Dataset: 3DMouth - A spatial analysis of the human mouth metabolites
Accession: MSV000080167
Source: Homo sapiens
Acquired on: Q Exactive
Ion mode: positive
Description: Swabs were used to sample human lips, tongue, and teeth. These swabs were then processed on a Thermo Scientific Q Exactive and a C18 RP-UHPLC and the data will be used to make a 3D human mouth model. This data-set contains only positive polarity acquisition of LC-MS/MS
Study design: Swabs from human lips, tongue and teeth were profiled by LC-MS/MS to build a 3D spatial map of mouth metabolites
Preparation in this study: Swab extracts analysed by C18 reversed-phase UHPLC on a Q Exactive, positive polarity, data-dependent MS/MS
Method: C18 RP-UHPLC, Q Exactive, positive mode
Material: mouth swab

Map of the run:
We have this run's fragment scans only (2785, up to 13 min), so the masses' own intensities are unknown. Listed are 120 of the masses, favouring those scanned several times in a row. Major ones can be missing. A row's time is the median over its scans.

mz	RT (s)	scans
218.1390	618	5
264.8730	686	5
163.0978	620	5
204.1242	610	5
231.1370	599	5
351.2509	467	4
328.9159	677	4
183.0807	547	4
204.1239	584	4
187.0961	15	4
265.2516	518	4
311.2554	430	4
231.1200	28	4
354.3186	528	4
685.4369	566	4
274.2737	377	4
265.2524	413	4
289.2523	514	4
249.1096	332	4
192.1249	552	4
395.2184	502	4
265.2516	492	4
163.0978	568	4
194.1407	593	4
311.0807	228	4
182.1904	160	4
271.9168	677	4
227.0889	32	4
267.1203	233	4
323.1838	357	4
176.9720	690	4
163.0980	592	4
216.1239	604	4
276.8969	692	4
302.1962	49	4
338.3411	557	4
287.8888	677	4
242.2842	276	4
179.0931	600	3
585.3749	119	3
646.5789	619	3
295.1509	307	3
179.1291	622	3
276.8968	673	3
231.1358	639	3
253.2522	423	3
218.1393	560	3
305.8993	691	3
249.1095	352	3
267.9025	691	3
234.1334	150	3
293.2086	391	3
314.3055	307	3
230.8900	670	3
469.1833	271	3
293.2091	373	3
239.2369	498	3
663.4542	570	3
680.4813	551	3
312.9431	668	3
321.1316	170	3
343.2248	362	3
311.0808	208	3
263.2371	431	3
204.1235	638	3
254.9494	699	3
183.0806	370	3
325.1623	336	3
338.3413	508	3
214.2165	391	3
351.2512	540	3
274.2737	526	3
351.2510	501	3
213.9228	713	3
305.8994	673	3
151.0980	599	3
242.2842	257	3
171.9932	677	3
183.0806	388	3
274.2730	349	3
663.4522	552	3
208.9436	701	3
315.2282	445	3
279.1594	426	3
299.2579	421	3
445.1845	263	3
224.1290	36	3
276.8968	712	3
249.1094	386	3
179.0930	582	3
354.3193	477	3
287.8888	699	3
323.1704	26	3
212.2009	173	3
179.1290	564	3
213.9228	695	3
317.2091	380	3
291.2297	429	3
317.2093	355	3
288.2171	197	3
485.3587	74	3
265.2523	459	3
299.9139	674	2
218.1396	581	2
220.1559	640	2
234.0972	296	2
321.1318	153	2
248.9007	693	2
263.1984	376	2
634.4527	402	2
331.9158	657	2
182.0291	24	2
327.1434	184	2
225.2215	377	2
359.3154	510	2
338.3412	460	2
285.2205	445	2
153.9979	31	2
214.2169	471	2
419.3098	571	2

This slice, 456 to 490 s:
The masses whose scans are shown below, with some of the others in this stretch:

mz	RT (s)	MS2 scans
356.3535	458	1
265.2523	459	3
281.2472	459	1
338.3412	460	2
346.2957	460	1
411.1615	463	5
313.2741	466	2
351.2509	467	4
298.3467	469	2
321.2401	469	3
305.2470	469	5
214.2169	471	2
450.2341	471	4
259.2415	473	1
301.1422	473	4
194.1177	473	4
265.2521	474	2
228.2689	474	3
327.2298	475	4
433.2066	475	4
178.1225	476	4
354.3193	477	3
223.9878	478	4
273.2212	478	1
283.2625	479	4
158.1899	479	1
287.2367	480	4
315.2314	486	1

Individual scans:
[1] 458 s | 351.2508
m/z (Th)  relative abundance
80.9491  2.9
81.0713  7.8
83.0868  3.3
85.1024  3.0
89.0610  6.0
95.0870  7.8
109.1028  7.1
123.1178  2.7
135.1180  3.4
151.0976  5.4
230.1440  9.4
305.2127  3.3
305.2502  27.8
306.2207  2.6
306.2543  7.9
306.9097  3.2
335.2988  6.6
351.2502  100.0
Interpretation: Best ion formula, uncertain: C19H36NaO4+.

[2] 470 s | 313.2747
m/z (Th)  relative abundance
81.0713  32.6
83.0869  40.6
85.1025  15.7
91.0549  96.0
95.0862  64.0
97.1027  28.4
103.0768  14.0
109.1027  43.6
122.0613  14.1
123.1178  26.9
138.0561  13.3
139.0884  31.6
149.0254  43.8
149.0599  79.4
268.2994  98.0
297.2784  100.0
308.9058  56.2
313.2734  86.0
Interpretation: Best ion formula, uncertain: C19H37O3+.

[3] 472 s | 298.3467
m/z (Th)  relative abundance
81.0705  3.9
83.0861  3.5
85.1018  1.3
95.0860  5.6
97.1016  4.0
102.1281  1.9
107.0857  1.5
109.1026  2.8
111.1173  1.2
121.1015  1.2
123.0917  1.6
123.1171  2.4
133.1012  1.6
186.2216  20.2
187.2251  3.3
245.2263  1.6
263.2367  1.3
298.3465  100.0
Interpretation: The ion is C20H44N+. Likely class: Organonitrogen compounds. This scan alone may not settle the call.
Peaks:
83.0861 = C6H11+
85.1018 = C6H13+
97.1016 = C7H13+
102.1281 = C6H16N+
111.1173 = C8H15+
186.2216 = C12H28N+
298.3465 = C20H44N+ precursor

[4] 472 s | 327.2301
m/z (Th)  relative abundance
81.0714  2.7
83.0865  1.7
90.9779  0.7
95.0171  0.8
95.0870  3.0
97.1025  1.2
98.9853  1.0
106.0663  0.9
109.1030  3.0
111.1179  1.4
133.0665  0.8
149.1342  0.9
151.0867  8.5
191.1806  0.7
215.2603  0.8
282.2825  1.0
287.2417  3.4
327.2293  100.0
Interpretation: Best ion formula, uncertain: C20H32NaO2+. This scan alone may not settle the call.

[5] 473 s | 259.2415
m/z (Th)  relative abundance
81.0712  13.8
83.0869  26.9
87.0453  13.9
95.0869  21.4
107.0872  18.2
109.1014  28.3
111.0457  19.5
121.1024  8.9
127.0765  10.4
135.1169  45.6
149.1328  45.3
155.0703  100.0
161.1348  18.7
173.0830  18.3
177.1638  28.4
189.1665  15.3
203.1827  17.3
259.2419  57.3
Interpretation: The ion is C19H31+. This scan alone may not settle the call.

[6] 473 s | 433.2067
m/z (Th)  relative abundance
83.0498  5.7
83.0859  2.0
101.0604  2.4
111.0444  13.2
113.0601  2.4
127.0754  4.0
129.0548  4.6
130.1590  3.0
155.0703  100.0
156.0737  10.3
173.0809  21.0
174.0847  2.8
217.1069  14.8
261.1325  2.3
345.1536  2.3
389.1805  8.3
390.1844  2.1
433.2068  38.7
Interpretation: [M+H]+ of C20H32O10; best candidate, uncertain: 1,4,7,14,17,20-hexaoxacyclohexacosane-8,13,21,26-tetrone, O=C1CCCCC(=O)OCCOCCOC(=O)CCCCC(=O)OCCOCCO1. Likely class: Carboxylic acids and derivatives.
Peaks:
83.0498 = C5H7O+
111.0444 = C6H7O2+
127.0754 = C7H11O2+
129.0548 = C6H9O3+
155.0703 = C8H11O3+
173.0809 = C8H13O4+
217.1069 = C10H17O5+
389.1805 = C18H29O9+
433.2068 = C20H33O10+ precursor
Structure candidates for C20H32O10 [M+H]+, most likely first:
1,4,7,14,17,20-hexaoxacyclohexacosane-8,13,21,26-tetrone, O=C1CCCCC(=O)OCCOCCOC(=O)CCCCC(=O)OCCOCCO1 (67%)
other (33%)

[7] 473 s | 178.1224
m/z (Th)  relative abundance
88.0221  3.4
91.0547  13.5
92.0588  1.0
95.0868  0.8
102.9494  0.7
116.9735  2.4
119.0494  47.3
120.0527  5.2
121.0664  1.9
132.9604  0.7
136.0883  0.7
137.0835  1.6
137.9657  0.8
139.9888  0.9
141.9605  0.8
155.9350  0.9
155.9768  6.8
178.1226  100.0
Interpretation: The ion is C11H16NO+. This scan alone may not settle the call.
Peaks:
91.0547 = C7H7+
119.0494 = C8H7O+
121.0664 = C8H9O+
178.1226 = C11H16NO+ precursor

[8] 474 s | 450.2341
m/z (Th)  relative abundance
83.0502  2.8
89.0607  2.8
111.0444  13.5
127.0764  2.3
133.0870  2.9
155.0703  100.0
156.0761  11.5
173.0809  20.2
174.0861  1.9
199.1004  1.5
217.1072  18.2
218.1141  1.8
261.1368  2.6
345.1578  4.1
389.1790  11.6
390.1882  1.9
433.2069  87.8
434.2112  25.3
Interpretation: Likely 1,4,7,14,17,20-hexaoxacyclohexacosane-8,13,21,26-tetrone, O=C1CCCCC(=O)OCCOCCOC(=O)CCCCC(=O)OCCOCCO1 (C20H32O10, [M+NH4]+). Likely class: Carboxylic acids and derivatives.
Peaks:
111.0444 = C6H7O2+
155.0703 = C8H11O3+
173.0809 = C8H13O4+
217.1072 = C10H17O5+
345.1578 = C16H25O8+
433.2069 = C20H33O10+
Structure candidates for C20H32O10 [M+NH4]+, most likely first:
1,4,7,14,17,20-hexaoxacyclohexacosane-8,13,21,26-tetrone, O=C1CCCCC(=O)OCCOCCOC(=O)CCCCC(=O)OCCOCCO1 (74%)
other (26%)

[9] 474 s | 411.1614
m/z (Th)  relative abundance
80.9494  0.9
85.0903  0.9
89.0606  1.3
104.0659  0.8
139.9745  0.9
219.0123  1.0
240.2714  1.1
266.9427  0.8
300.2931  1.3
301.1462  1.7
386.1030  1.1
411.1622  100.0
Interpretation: Best ion formula, uncertain: C18H28NaO9+. This ion alone may not settle the call.

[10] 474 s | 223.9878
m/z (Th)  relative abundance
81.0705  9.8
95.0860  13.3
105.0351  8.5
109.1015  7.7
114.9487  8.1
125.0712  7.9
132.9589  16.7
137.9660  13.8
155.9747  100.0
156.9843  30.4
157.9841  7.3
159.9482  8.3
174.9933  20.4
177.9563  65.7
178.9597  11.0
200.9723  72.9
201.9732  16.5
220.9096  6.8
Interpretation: Likely inorganic or metal-containing ion.

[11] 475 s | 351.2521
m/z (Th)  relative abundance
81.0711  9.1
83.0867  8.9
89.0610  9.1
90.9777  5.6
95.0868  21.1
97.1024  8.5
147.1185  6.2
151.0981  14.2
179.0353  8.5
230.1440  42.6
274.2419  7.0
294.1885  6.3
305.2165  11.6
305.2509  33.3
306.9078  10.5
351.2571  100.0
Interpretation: Small ions: 147.1185 C11H15+, 97.1024 C7H13+, 95.0868 C7H11+, 89.0610 C4H9O2+, 83.0867 C6H11+, 81.0711 C6H9+. No confident formula. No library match.

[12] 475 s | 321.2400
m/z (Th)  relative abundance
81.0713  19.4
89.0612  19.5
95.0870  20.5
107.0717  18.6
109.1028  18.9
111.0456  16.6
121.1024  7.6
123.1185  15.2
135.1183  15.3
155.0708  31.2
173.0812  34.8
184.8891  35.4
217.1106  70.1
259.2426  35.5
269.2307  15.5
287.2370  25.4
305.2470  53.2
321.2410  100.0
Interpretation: Best ion formula, uncertain: C18H34NaO3+. This scan alone may not settle the call.

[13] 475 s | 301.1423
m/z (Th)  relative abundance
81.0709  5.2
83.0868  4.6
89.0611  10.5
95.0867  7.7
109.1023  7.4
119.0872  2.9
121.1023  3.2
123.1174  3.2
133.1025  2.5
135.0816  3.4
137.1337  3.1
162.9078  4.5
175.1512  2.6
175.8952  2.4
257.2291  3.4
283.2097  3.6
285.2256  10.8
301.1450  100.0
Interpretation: Best ion formula, uncertain: C18H21O4+. This scan alone may not settle the call.
Peaks:
81.0709 = C6H9+
83.0868 = C6H11+
95.0867 = C7H11+
109.1023 = C8H13+
119.0872 = C9H11+
121.1023 = C9H13+
123.1174 = C9H15+
133.1025 = C10H13+
135.0816 = C9H11O+
137.1337 = C10H17+
301.1450 = C18H21O4+ precursor

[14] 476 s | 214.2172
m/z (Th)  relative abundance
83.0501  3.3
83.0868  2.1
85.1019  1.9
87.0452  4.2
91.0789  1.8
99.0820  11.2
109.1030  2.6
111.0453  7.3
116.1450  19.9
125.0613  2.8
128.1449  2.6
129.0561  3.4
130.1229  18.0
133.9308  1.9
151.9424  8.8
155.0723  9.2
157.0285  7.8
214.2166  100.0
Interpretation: Likely formula C13H27NO ([M+H]+, ion C13H28NO+). This scan alone may not settle the call.
Peaks:
83.0501 = C5H7O+
83.0868 = C6H11+
85.1019 = C6H13+
99.0820 = C6H11O+
116.1450 = C7H18N+
128.1449 = C8H18N+
130.1229 = C7H16NO+
214.2166 = C13H28NO+ precursor

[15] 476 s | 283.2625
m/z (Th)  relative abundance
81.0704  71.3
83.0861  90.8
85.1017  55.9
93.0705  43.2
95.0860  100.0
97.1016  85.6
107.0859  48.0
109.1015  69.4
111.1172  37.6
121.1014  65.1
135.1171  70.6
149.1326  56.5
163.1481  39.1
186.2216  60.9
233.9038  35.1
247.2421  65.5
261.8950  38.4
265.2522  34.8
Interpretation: The ion is C18H35O2+. This scan alone may not settle the call.
Peaks:
81.0704 = C6H9+
83.0861 = C6H11+
85.1017 = C6H13+
93.0705 = C7H9+
95.0860 = C7H11+
97.1016 = C7H13+
107.0859 = C8H11+
109.1015 = C8H13+
111.1172 = C8H15+
121.1014 = C9H13+
135.1171 = C10H15+
149.1326 = C11H17+
247.2421 = C18H31+
265.2522 = C18H33O+

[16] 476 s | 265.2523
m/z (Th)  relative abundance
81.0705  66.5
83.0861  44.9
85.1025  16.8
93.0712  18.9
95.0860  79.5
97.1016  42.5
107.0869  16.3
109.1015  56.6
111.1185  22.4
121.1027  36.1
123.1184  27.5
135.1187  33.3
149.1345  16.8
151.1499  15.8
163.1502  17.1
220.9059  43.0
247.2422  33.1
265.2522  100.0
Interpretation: The ion is C18H33O+.
Peaks:
81.0705 = C6H9+
83.0861 = C6H11+
85.1025 = C6H13+
93.0712 = C7H9+
95.0860 = C7H11+
97.1016 = C7H13+
107.0869 = C8H11+
109.1015 = C8H13+
111.1185 = C8H15+
121.1027 = C9H13+
123.1184 = C9H15+
135.1187 = C10H15+
151.1499 = C11H19+
247.2422 = C18H31+
265.2522 = C18H33O+ precursor

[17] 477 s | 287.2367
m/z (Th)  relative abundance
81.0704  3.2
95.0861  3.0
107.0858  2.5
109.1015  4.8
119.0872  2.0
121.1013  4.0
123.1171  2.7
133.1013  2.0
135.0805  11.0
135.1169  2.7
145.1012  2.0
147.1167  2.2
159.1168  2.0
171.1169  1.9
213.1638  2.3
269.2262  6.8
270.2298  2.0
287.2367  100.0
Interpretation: The ion is C20H31O+.
Peaks:
81.0704 = C6H9+
95.0861 = C7H11+
107.0858 = C8H11+
109.1015 = C8H13+
119.0872 = C9H11+
121.1013 = C9H13+
123.1171 = C9H15+
133.1013 = C10H13+
135.0805 = C9H11O+
135.1169 = C10H15+
145.1012 = C11H13+
147.1167 = C11H15+
159.1168 = C12H15+
171.1169 = C13H15+
213.1638 = C16H21+
269.2262 = C20H29+
287.2367 = C20H31O+ precursor

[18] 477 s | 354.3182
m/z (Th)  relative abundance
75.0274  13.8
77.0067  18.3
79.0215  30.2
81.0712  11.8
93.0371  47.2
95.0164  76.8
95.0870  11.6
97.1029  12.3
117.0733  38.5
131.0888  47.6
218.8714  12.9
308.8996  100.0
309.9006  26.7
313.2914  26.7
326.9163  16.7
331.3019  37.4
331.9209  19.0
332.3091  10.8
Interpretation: Small ions: 95.0870 C7H11+, 81.0712 C6H9+. No confident formula. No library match.

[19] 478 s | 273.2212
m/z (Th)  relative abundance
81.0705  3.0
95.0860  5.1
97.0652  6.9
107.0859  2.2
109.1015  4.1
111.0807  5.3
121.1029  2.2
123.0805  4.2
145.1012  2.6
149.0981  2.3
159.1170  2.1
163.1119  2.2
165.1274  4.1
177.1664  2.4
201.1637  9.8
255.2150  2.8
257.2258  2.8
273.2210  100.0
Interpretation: Likely formula C19H28O ([M+H]+, ion C19H29O+).
Peaks:
81.0705 = C6H9+
95.0860 = C7H11+
97.0652 = C6H9O+
107.0859 = C8H11+
109.1015 = C8H13+
111.0807 = C7H11O+
121.1029 = C9H13+
123.0805 = C8H11O+
145.1012 = C11H13+
159.1170 = C12H15+
163.1119 = C11H15O+
165.1274 = C11H17O+
201.1637 = C15H21+
273.2210 = C19H29O+ precursor

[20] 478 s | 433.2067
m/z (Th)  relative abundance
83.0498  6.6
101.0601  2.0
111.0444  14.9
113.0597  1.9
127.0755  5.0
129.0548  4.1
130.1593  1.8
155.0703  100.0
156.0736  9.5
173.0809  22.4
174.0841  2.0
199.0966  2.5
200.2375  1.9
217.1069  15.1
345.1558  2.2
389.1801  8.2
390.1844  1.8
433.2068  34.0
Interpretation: [M+H]+ of C20H32O10; best candidate, uncertain: 1,4,7,14,17,20-hexaoxacyclohexacosane-8,13,21,26-tetrone, O=C1CCCCC(=O)OCCOCCOC(=O)CCCCC(=O)OCCOCCO1. Likely class: Carboxylic acids and derivatives.
Peaks:
83.0498 = C5H7O+
111.0444 = C6H7O2+
127.0755 = C7H11O2+
129.0548 = C6H9O3+
155.0703 = C8H11O3+
173.0809 = C8H13O4+
217.1069 = C10H17O5+
389.1801 = C18H29O9+
433.2068 = C20H33O10+ precursor
Structure candidates for C20H32O10 [M+H]+, most likely first:
1,4,7,14,17,20-hexaoxacyclohexacosane-8,13,21,26-tetrone, O=C1CCCCC(=O)OCCOCCOC(=O)CCCCC(=O)OCCOCCO1 (67%)
other (33%)

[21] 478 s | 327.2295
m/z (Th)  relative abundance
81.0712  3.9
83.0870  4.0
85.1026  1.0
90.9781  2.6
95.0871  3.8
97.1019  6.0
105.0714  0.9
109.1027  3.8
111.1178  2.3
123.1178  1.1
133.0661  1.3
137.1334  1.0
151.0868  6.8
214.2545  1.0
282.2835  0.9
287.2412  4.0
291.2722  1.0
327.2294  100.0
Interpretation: The ion is C20H32NaO2+. This ion alone may not settle the call.
Peaks:
81.0712 = C6H9+
83.0870 = C6H11+
85.1026 = C6H13+
95.0871 = C7H11+
97.1019 = C7H13+
105.0714 = C8H9+
109.1027 = C8H13+
111.1178 = C8H15+
123.1178 = C9H15+
133.0661 = C9H9O+
137.1334 = C10H17+
327.2294 = C20H32NaO2+ precursor

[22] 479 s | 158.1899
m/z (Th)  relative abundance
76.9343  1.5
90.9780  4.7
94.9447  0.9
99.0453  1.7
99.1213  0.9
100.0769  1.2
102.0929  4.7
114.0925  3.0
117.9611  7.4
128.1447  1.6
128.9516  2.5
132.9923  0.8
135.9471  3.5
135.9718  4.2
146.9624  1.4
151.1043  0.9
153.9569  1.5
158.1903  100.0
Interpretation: Likely inorganic or metal-containing ion. This scan alone may not settle the call.

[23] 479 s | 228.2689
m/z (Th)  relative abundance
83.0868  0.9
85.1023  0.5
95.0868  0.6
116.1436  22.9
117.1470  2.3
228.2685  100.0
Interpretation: The ion is C15H34N+. Likely class: Organonitrogen compounds.
Peaks:
83.0868 = C6H11+
116.1436 = C7H18N+
228.2685 = C15H34N+ precursor

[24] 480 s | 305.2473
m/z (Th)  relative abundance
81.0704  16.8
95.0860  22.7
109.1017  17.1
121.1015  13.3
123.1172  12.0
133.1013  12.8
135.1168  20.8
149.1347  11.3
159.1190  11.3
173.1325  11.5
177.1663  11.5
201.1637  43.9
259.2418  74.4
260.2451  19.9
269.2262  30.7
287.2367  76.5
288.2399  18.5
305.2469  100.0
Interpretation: The ion is C20H33O2+.
Peaks:
81.0704 = C6H9+
95.0860 = C7H11+
109.1017 = C8H13+
121.1015 = C9H13+
123.1172 = C9H15+
133.1013 = C10H13+
135.1168 = C10H15+
173.1325 = C13H17+
201.1637 = C15H21+
259.2418 = C19H31+
269.2262 = C20H29+
287.2367 = C20H31O+
305.2469 = C20H33O2+ precursor
Structure candidates for C20H32O2 [M+H]+, most likely first:
Copalic acid, C=C1CCC2C(C)(C)CCCC2(C)C1CCC(C)=CC(=O)O (46%)
CC(=CCO)CCC1C(C)=CCC2C(C)(C=O)CCCC12C (9%)
CC1(C=O)CCCC2(C)C1CCC13CC(CO)C(CCC12)C3 (4%)
CC1(C)CCCC2(C=O)C1CCC13CC(CCC12)C(C)(O)C3 (4%)
Dihydroisopimaric acid, CCC1(C)CCC2C(=CCC3C(C)(C(=O)O)CCCC23C)C1 (4%)
other (33%)

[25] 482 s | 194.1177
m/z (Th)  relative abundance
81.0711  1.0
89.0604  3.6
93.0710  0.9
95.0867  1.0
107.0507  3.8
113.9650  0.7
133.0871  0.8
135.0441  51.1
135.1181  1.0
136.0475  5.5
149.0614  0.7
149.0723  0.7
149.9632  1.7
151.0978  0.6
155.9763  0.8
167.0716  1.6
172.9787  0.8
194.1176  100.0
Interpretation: The ion is C11H16NO2+.
Peaks:
107.0507 = C7H7O+
135.0441 = C8H7O2+
194.1176 = C11H16NO2+ precursor

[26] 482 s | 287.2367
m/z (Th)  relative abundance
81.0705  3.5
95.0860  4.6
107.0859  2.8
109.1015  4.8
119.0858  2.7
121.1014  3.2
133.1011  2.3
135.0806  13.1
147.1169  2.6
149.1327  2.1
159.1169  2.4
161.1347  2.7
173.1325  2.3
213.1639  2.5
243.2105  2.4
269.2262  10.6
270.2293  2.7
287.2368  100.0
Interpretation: The ion is C20H31O+.
Peaks:
81.0705 = C6H9+
95.0860 = C7H11+
107.0859 = C8H11+
109.1015 = C8H13+
119.0858 = C9H11+
121.1014 = C9H13+
133.1011 = C10H13+
135.0806 = C9H11O+
147.1169 = C11H15+
149.1327 = C11H17+
159.1169 = C12H15+
173.1325 = C13H17+
213.1639 = C16H21+
243.2105 = C18H27+
269.2262 = C20H29+
287.2368 = C20H31O+ precursor

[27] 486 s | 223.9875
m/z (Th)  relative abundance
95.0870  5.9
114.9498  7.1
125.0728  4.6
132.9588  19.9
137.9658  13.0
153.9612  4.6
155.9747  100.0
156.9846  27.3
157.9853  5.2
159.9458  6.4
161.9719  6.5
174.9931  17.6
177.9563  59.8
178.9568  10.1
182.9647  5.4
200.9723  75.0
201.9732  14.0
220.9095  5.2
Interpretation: Likely inorganic or metal-containing ion.

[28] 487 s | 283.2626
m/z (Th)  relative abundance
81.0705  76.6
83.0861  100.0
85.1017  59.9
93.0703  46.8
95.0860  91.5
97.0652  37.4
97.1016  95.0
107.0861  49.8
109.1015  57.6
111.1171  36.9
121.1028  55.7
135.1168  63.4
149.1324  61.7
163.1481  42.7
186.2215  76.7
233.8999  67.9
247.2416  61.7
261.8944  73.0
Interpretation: The ion is C18H35O2+. This scan alone may not settle the call.
Peaks:
81.0705 = C6H9+
83.0861 = C6H11+
85.1017 = C6H13+
93.0703 = C7H9+
95.0860 = C7H11+
97.0652 = C6H9O+
97.1016 = C7H13+
107.0861 = C8H11+
109.1015 = C8H13+
111.1171 = C8H15+
121.1028 = C9H13+
135.1168 = C10H15+
149.1324 = C11H17+
247.2416 = C18H31+

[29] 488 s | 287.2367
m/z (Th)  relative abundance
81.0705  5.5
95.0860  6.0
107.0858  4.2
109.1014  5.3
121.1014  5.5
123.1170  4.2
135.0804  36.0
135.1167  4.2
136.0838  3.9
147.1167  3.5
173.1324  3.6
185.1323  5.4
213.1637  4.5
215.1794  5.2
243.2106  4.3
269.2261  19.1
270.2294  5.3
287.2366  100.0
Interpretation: The ion is C20H31O+.
Peaks:
81.0705 = C6H9+
95.0860 = C7H11+
107.0858 = C8H11+
109.1014 = C8H13+
121.1014 = C9H13+
123.1170 = C9H15+
135.0804 = C9H11O+
135.1167 = C10H15+
147.1167 = C11H15+
173.1324 = C13H17+
185.1323 = C14H17+
213.1637 = C16H21+
215.1794 = C16H23+
243.2106 = C18H27+
269.2261 = C20H29+
287.2366 = C20H31O+ precursor

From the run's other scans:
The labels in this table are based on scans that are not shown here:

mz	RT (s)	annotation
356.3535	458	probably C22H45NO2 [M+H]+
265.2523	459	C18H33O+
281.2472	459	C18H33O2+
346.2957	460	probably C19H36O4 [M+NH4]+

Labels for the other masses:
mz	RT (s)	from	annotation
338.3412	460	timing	probably [M+H-H2O]+ of the molecule that gives 356.3535 (C22H45NO2)
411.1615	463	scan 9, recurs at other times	tentatively C18H28NaO9+ (perhaps background, or a peak's tail)
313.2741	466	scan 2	tentatively C19H37O3+
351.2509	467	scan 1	tentatively C19H36NaO4+
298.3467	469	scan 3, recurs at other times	probably C20H44N+ (perhaps background, or a peak's tail)
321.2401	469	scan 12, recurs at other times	tentatively C18H34NaO3+ (perhaps background, or a peak's tail)
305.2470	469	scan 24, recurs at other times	C20H33O2+ (perhaps background, or a peak's tail)
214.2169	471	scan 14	probably C13H27NO [M+H]+
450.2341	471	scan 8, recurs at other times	likely 1,4,7,14,17,20-hexaoxacyclohexacosane-8,13,21,26-tetrone, C20H32O10 [M+NH4]+, usually a lab contaminant (perhaps background, or a peak's tail)
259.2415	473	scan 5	probably C19H31+
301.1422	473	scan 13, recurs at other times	tentatively C18H21O4+ (perhaps background, or a peak's tail)
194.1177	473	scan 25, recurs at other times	C11H16NO2+ (perhaps background, or a peak's tail)
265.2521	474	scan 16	C18H33O+
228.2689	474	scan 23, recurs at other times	C15H34N+ (perhaps background, or a peak's tail)
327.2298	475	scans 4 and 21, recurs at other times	tentatively C20H32NaO2+ (perhaps background, or a peak's tail)
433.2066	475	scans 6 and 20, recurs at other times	tentatively 1,4,7,14,17,20-hexaoxacyclohexacosane-8,13,21,26-tetrone, C20H32O10 [M+H]+, usually a lab contaminant (perhaps background, or a peak's tail)
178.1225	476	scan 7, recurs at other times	probably C11H16NO+ (perhaps background, or a peak's tail)
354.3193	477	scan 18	no label
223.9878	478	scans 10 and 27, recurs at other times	probably an inorganic or metal-containing ion (perhaps background, or a peak's tail)
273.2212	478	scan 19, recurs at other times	probably C19H28O [M+H]+ (perhaps background, or a peak's tail)
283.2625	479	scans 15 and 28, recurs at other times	probably C18H35O2+ (perhaps background, or a peak's tail)
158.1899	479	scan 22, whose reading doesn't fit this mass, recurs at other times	no label (perhaps background, or a peak's tail)
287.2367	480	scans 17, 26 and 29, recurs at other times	C20H31O+ (perhaps background, or a peak's tail)
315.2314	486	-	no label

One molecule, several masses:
- At 458 s, 2 masses probably come from one molecule, C22H45NO2: 356.3535 [M+H]+ and 338.3412 [M+H-H2O]+.